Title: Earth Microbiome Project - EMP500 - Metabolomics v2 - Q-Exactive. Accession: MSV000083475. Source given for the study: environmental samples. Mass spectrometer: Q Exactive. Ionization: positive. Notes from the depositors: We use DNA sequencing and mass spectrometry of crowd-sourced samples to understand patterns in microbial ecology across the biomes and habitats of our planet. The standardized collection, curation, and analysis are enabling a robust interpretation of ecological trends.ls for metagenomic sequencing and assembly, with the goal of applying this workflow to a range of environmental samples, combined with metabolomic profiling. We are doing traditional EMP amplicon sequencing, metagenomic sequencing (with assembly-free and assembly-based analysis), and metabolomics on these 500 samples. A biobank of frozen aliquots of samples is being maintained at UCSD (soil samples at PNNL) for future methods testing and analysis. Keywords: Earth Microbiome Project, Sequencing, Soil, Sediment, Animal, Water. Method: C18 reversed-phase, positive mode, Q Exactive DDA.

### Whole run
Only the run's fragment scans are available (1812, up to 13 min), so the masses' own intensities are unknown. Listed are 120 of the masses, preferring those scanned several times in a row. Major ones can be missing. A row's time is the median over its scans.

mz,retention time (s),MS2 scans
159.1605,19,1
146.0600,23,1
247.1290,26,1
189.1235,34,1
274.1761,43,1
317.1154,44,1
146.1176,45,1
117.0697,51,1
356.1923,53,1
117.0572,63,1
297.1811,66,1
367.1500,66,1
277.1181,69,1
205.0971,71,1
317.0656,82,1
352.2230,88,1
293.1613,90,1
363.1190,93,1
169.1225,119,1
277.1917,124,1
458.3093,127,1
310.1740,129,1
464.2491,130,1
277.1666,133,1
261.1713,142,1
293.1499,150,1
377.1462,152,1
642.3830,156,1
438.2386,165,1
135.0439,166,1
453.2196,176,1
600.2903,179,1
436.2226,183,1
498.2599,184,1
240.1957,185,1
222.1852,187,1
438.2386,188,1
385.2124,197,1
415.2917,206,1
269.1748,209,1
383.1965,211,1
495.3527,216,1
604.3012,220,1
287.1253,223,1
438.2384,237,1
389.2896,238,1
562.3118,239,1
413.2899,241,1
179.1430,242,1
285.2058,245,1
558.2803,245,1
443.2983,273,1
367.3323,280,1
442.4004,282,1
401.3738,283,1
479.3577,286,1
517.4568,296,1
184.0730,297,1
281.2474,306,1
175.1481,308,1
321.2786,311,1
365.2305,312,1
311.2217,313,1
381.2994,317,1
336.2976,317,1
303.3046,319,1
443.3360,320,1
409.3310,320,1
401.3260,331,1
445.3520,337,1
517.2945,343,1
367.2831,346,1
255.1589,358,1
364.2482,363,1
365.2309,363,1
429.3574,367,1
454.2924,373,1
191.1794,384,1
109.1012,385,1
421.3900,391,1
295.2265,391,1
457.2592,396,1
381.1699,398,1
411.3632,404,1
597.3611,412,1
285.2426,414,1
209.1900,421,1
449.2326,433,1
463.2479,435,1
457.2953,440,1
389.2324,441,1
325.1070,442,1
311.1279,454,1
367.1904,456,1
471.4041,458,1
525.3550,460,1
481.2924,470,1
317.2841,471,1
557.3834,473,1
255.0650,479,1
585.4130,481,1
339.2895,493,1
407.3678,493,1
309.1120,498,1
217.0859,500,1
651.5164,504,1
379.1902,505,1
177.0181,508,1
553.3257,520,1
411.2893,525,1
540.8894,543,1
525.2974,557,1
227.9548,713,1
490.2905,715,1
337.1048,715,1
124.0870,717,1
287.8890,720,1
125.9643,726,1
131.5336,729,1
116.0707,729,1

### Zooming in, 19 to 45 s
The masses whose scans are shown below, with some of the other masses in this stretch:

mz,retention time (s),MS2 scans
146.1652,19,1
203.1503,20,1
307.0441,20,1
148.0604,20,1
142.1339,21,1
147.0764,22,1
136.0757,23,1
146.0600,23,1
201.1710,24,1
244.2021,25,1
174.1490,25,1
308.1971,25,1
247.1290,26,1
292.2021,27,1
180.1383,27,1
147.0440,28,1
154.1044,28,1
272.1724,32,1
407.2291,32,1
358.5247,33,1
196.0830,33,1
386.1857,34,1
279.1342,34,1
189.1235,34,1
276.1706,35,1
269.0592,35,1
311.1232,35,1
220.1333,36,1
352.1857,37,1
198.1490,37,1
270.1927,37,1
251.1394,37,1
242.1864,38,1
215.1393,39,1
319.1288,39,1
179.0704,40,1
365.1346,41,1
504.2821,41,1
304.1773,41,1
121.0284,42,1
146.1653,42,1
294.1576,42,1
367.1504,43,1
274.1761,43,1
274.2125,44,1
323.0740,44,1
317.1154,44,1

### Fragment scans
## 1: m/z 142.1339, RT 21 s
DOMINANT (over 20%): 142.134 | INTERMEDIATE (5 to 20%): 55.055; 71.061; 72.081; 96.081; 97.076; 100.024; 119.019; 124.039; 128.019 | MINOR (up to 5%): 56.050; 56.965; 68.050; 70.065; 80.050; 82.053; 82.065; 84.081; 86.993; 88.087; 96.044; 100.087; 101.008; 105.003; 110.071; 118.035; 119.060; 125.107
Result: Likely formula C7H15N3 ([M+H]+, ion C7H16N3+).
Peak assignments:
- 55.055 C4H7+
- 56.050 C3H6N+
- 68.050 C4H6N+
- 70.065 C4H8N+
- 71.061 C3H7N2+
- 72.081 C4H10N+
- 82.065 C5H8N+
- 84.081 C5H10N+
- 88.087 C3H10N3+
- 96.081 C6H10N+
- 97.076 C5H9N2+
- 100.087 C4H10N3+
- 125.107 C7H13N2+
- 142.134 precursor

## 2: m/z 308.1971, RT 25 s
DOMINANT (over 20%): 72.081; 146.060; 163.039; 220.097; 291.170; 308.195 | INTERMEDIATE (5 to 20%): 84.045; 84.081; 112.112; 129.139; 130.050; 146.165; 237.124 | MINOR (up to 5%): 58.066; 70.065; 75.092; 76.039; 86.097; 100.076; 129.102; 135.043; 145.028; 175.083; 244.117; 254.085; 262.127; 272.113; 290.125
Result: [M+H]+ of C16H25N3O3; a weak lead is N-caffeoylspermidine, NCCCCNCCCNC(=O)C=Cc1ccc(O)c(O)c1 or something close to it.
Possible structures for C16H25N3O3 [M+H]+ (probability):
- N-caffeoylspermidine, NCCCCNCCCNC(=O)C=Cc1ccc(O)c(O)c1, p=32%
- NCCCNCCCCNC(=O)C=Cc1ccc(O)c(O)c1 (in silico), p=4%
- something else, p=64%
Peak assignments:
- 72.081 C4H10N+
- 75.092 C3H11N2+
- 84.045 C4H6NO+
- 84.081 C5H10N+
- 100.076 C5H10NO+
- 112.112 C7H14N+
- 129.139 C7H17N2+
- 130.050 C5H8NO3+
- 146.060 C9H8NO+
- 146.165 C7H20N3+
- 163.039 C9H7O3+
- 220.097 C12H14NO3+
- 237.124 C12H17N2O3+
- 291.170 C16H23N2O3+
- 308.195 precursor

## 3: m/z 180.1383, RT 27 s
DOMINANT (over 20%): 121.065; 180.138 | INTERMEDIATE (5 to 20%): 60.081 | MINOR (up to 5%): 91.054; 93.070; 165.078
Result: Likely Candicine, C[N+](C)(C)CCc1ccc(O)cc1 (C11H18NO, [M]+).
Possible structures for C11H18NO [M]+ (probability):
- Candicine, C[N+](C)(C)CCc1ccc(O)cc1, p=88%
- something else, p=12%
Peak assignments:
- 60.081 C3H10N+ protonated trimethylamine
- 121.065 C8H9O+
- 180.138 precursor

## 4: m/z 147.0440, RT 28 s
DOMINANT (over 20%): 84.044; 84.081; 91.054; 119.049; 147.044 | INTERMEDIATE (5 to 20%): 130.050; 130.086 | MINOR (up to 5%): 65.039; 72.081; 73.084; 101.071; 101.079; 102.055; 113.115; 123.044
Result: Losses from the precursor: CO to 119.049. By mass alone: 91.054 C7H7+, 84.081 C5H10N+, 84.044 C4H6NO+. Possible markers: 91.054 (benzyl or tropylium), 84.081 (lysine or pipecolate immonium), 84.044 (glutamate or glutamine fragment).

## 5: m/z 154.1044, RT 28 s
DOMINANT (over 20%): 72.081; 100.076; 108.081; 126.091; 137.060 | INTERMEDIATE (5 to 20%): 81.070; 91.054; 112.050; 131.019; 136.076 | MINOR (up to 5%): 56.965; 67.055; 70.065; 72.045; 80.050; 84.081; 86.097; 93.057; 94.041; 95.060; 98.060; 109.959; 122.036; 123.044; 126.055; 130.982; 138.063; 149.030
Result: Unknown.

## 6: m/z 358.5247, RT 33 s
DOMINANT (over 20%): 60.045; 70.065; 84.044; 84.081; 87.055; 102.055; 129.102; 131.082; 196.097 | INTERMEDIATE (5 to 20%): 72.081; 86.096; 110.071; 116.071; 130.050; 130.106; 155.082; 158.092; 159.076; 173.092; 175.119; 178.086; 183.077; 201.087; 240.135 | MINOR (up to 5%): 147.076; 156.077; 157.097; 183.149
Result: By mass alone: 158.092 C6H12N3O2+, 155.082 C7H11N2O2+, 131.082 C5H11N2O2+, 130.050 C5H8NO3+, 129.102 C6H13N2O+, 116.071 C5H10NO2+, 110.071 C5H8N3+, 102.055 C4H8NO2+, 87.055 C3H7N2O+, 86.096 C5H12N+, 84.081 C5H10N+, 84.044 C4H6NO+, 72.081 C4H10N+, 70.065 C4H8N+, 60.045 C2H6NO+. Possible markers: 84.081 (lysine or pipecolate immonium), 84.044 (glutamate or glutamine fragment), 70.065 (proline immonium).

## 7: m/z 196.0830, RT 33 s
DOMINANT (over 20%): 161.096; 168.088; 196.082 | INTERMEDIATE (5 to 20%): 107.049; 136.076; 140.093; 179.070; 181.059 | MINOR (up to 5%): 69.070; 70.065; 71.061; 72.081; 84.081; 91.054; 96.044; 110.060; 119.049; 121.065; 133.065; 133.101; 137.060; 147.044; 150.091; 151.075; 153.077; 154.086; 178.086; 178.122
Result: Likely formula C7H9N5O2 ([M+H]+, ion C7H10N5O2+).

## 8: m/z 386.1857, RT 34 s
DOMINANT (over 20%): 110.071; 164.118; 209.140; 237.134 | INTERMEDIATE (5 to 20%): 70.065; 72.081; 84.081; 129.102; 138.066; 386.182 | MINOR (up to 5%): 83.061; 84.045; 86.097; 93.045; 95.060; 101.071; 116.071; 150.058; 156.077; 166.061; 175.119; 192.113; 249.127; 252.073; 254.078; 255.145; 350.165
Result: [M+H]+ of C16H27N5O4S; a weak lead is CSCCC(NC(=O)C(NC(=O)C(N)Cc1cnc[nH]1)C(C)C)C(=O)O or something close to it.
Peak assignments:
- 70.065 C4H8N+
- 72.081 C4H10N+
- 84.081 C5H10N+
- 110.071 C5H8N3+
- 129.102 C6H13N2O+
- 138.066 C6H8N3O+
- 164.118 C9H14N3+
- 192.113 C10H14N3O+
- 209.140 C10H17N4O+
- 237.134 C11H17N4O2+
- 386.182 precursor

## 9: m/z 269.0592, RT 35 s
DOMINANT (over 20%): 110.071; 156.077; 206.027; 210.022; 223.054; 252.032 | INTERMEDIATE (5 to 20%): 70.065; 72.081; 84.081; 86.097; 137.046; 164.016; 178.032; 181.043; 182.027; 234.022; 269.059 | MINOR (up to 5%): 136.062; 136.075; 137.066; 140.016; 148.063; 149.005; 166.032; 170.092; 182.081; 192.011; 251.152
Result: [M+H]+ of C11H12N2O4S; best candidate, uncertain: NC(Cc1cc(O)c2c(c1)SCC(=O)N2)C(=O)O.
Possible structures for C11H12N2O4S [M+H]+ (probability):
- NC(Cc1cc(O)c2c(c1)SCC(=O)N2)C(=O)O, p=67%
- NC(Cc1ccc(O)c2c1SCC(=O)N2)C(=O)O, p=12%
- something else, p=21%
Peak assignments:
- 70.065 C4H8N+
- 84.081 C5H10N+
- 140.016 C6H6NOS+
- 164.016 C8H6NOS+
- 178.032 C9H8NOS+
- 181.043 C8H9N2OS+
- 182.027 C8H8NO2S+
- 192.011 C9H6NO2S+
- 206.027 C10H8NO2S+
- 210.022 C9H8NO3S+
- 223.054 C10H11N2O2S+
- 234.022 C11H8NO3S+
- 252.032 C11H10NO4S+
- 269.059 precursor

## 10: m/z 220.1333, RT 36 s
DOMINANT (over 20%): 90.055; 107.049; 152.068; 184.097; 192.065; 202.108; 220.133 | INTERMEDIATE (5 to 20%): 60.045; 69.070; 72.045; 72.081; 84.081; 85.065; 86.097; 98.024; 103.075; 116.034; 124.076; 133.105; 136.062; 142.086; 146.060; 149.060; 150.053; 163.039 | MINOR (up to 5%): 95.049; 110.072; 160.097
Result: Best ion formula, uncertain: C13H18NO2+. The call may need more than this one scan.
Peak assignments:
- 60.045 C2H6NO+
- 69.070 C5H9+
- 72.045 C3H6NO+
- 72.081 C4H10N+
- 84.081 C5H10N+
- 85.065 C5H9O+
- 86.097 C5H12N+
- 90.055 C3H8NO2+
- 95.049 C6H7O+
- 98.024 C4H4NO2+
- 103.075 C5H11O2+
- 107.049 C7H7O+
- 124.076 C7H10NO+
- 142.086 C7H12NO2+
- 146.060 C9H8NO+
- 149.060 C9H9O2+
- 220.133 precursor

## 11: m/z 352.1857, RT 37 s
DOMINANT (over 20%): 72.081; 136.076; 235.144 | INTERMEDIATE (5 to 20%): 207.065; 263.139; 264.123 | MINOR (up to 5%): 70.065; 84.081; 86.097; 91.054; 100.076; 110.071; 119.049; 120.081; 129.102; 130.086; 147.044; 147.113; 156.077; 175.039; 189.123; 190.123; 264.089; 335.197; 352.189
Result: Likely formula C17H25N3O5 ([M+H]+, ion C17H26N3O5+).
Possible structures for C17H25N3O5 [M+H]+ (probability):
- Tyr-Val-Ala, CC(NC(=O)C(NC(=O)C(N)Cc1ccc(O)cc1)C(C)C)C(=O)O, p=7%
- Tyr-Ala-Val, CC(NC(=O)C(N)Cc1ccc(O)cc1)C(=O)NC(C(=O)O)C(C)C, p=6%
- something else, p=87%
Peak assignments:
- 72.081 C4H10N+
- 110.071 C5H8N3+
- 136.076 C8H10NO+
- 189.123 C8H17N2O3+
- 207.065 C11H11O4+
- 235.144 C13H19N2O2+
- 263.139 C14H19N2O3+
- 264.123 C14H18NO4+
- 352.189 precursor

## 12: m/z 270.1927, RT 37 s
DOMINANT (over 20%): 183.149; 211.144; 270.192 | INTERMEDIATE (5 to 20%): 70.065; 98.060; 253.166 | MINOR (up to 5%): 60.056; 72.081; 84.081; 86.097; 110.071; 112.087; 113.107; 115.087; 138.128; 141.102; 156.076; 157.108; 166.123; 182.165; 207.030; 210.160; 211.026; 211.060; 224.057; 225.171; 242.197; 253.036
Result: [M+H]+ of C12H23N5O2; a weak lead is cyclo(L-Leu-Arg), CC(C)CC1NC(=O)C(CCCNC(=N)N)NC1=O or something close to it. Class: Carboxylic acids and derivatives.
Possible structures for C12H23N5O2 [M+H]+ (probability):
- cyclo(L-Leu-Arg), CC(C)CC1NC(=O)C(CCCNC(=N)N)NC1=O, p=26%
- CCC(C)C1NC(=O)C(CCCNC(=N)N)NC1=O (in silico), p=7%
- something else, p=67%
Peak assignments:
- 70.065 C4H8N+
- 86.097 C5H12N+
- 98.060 C5H8NO+
- 157.108 C6H13N4O+
- 183.149 C10H19N2O+
- 211.144 C11H19N2O2+
- 242.197 C11H24N5O+
- 253.166 C12H21N4O2+
- 270.192 precursor

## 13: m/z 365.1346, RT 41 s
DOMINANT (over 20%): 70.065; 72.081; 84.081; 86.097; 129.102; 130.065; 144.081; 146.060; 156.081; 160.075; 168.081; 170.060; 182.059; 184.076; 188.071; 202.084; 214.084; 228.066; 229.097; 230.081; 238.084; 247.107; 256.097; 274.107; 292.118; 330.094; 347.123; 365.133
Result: Formula only (level 4): C17H20N2O7, [M+H]+.
Peak assignments:
- 70.065 C4H8N+
- 72.081 C4H10N+
- 84.081 C5H10N+
- 86.097 C5H12N+
- 129.102 C6H13N2O+
- 130.065 C9H8N+
- 144.081 C10H10N+
- 146.060 C9H8NO+
- 156.081 C11H10N+
- 168.081 C12H10N+
- 170.060 C11H8NO+
- 184.076 C12H10NO+
- 188.071 C11H10NO2+
- 214.084 C10H14O5+•
- 228.066 C13H10NO3+
- 229.097 C13H13N2O2+
- 230.081 C13H12NO3+
- 238.084 C12H14O5+•
- 247.107 C13H15N2O3+
- 256.097 C15H14NO3+
- 274.107 C15H16NO4+
- 292.118 C15H18NO5+
- 347.123 C17H19N2O6+
- 365.133 precursor

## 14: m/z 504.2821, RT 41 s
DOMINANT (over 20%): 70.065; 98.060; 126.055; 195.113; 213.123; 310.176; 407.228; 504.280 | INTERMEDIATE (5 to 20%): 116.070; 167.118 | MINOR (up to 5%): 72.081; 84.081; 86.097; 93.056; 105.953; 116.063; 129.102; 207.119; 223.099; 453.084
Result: Likely O=C(O)C1CCCN1C(=O)C1CCCN1C(=O)C1CCCN1C(=O)C1CCCN1C(=O)C1CCCN1 or a close isomer (C25H37N5O6, [M+H]+).
Peak assignments:
- 70.065 C4H8N+
- 84.081 C5H10N+
- 86.097 C5H12N+
- 98.060 C5H8NO+
- 116.070 C5H10NO2+
- 126.055 C6H8NO2+
- 167.118 C9H15N2O+
- 195.113 C10H15N2O2+
- 213.123 C10H17N2O3+
- 310.176 C15H24N3O4+
- 407.228 C20H31N4O5+
- 504.280 precursor

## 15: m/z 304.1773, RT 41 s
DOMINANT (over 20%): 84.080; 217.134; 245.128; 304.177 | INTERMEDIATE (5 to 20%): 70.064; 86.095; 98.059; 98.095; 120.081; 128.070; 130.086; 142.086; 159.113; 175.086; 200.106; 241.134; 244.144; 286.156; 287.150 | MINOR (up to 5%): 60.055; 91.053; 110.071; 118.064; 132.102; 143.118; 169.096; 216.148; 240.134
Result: Likely formula C15H21N5O2 ([M+H]+, ion C15H22N5O2+).
Possible structures for C15H21N5O2 [M+H]+ (probability):
- N=C(N)NCCCC1NC(=O)C(Cc2ccccc2)NC1=O, p=46%
- something else, p=54%
Peak assignments:
- 70.064 C4H8N+
- 110.071 C5H8N3+
- 120.081 C8H10N+
- 128.070 C6H10NO2+
- 130.086 C6H12NO2+
- 132.102 C6H14NO2+
- 142.086 C7H12NO2+
- 159.113 C7H15N2O2+
- 175.086 C10H11N2O+
- 200.106 C13H14NO+
- 217.134 C13H17N2O+
- 244.144 C14H18N3O+
- 245.128 C14H17N2O2+
- 287.150 C15H19N4O2+
- 304.177 precursor

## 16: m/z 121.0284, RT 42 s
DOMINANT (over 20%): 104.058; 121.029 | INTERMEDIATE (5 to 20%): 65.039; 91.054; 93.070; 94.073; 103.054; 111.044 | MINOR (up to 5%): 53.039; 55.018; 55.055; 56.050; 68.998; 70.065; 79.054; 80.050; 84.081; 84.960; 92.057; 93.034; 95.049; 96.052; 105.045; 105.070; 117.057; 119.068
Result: Composition C7H5O2+; not identified further. A better scan would help confirm this.

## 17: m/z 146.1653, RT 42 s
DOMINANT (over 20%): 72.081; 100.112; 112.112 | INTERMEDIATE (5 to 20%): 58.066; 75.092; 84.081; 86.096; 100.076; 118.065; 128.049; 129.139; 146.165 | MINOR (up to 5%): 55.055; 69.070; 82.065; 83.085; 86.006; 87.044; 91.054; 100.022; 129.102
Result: [M+H]+ of C7H19N3: spermidine, NCCCCNCCCN. Class: Organonitrogen compounds.
Possible structures for C7H19N3 [M+H]+ (probability):
- spermidine, NCCCCNCCCN, p=96%
- something else, p=4%
Peak assignments:
- 58.066 C3H8N+
- 72.081 C4H10N+
- 75.092 C3H11N2+
- 86.096 C5H12N+
- 100.112 C6H14N+
- 129.139 C7H17N2+
- 146.165 precursor

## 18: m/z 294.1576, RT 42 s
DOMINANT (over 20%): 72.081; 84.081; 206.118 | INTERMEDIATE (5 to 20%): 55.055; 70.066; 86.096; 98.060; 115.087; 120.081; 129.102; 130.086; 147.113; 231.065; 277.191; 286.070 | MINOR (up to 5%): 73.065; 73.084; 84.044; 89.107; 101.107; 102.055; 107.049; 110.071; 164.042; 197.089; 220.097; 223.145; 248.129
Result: By mass alone: 147.113 C6H15N2O2+, 130.086 C6H12NO2+, 129.102 C6H13N2O+, 120.081 C8H10N+, 115.087 C5H11N2O+, 98.060 C5H8NO+, 86.096 C5H12N+, 84.081 C5H10N+, 72.081 C4H10N+, 70.066 C4H8N+, 55.055 C4H7+. Possible markers: 120.081 (phenylalanine immonium), 84.081 (lysine or pipecolate immonium).

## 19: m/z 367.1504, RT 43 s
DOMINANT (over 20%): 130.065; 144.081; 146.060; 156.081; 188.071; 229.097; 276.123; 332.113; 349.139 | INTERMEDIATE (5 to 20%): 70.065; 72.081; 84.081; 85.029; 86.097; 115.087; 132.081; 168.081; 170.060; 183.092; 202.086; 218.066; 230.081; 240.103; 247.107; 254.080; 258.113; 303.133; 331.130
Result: Level 3: C17H22N2O7 | [M+H]+ | 1-beta-D-Glucopyranosyl-L-tryptophan or isomer | NC(Cc1cn(C2OC(CO)C(O)C(O)C2O)c2ccccc12)C(=O)O. Class: Nucleosides, nucleotides, and analogues > Nucleoside and nucleotide analogues.
Peak assignments:
- 85.029 C4H5O2+
- 130.065 C9H8N+
- 132.081 C9H10N+
- 144.081 C10H10N+
- 146.060 C9H8NO+
- 156.081 C11H10N+
- 168.081 C12H10N+
- 170.060 C11H8NO+
- 183.092 C12H11N2+
- 188.071 C11H10NO2+
- 202.086 C12H12NO2+
- 218.066 C8H12NO6+
- 229.097 C13H13N2O2+
- 230.081 C13H12NO3+
- 258.113 C15H16NO3+
- 276.123 C15H18NO4+
- 303.133 C16H19N2O4+
- 332.113 C17H18NO6+

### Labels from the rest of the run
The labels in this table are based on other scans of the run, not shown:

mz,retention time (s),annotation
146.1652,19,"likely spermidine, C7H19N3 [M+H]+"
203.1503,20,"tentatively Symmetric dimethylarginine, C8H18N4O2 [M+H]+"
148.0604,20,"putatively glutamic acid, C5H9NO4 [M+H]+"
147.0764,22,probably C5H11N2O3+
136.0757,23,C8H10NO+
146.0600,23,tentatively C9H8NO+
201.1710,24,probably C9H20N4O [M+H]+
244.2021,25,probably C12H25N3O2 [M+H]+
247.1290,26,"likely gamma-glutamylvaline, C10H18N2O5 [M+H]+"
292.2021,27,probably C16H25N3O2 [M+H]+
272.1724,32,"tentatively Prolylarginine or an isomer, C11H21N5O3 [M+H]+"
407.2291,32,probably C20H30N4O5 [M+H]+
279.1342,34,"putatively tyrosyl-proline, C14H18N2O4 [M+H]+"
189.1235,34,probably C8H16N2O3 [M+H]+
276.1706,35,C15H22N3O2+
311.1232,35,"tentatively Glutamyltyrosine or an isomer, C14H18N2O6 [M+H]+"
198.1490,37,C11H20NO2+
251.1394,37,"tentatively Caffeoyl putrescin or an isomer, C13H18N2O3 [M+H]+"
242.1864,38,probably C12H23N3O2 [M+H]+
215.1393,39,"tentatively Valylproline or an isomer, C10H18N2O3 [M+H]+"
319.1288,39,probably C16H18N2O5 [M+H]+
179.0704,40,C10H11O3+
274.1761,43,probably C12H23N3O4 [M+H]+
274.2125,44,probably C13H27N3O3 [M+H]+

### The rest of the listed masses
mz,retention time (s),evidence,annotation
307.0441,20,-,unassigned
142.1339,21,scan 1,probably C7H15N3 [M+H]+
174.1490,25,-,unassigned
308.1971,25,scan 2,"tentatively N-caffeoylspermidine or an isomer, C16H25N3O3 [M+H]+"
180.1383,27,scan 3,"likely Candicine, C11H18NO [M]+"
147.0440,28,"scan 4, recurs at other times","unassigned (perhaps background, or a peak's tail)"
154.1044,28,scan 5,unassigned
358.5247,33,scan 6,unassigned
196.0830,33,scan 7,probably C7H9N5O2 [M+H]+
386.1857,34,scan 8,"tentatively CSCCC(NC(=O)C(NC(=O)C(N)Cc1cnc[nH]1)C(C)C)C(=O)O or an isomer, C16H27N5O4S [M+H]+"
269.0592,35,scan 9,"tentatively NC(Cc1cc(O)c2c(c1)SCC(=O)N2)C(=O)O, C11H12N2O4S [M+H]+"
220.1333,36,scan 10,tentatively C13H18NO2+
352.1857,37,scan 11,probably C17H25N3O5 [M+H]+
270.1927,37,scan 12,"tentatively cyclo(L-Leu-Arg) or an isomer, C12H23N5O2 [M+H]+"
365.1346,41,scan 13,probably C17H20N2O7 [M+H]+
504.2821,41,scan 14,"likely O=C(O)C1CCCN1C(=O)C1CCCN1C(=O)C1CCCN1C(=O)C1CCCN1C(=O)C1CCCN1 or an isomer, C25H37N5O6 [M+H]+"
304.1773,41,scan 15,probably C15H21N5O2 [M+H]+
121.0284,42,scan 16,probably C7H5O2+
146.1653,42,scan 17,"spermidine, C7H19N3 [M+H]+"
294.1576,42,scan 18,unassigned
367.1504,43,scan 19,"tentatively 1-beta-D-Glucopyranosyl-L-tryptophan or an isomer, C17H22N2O7 [M+H]+"
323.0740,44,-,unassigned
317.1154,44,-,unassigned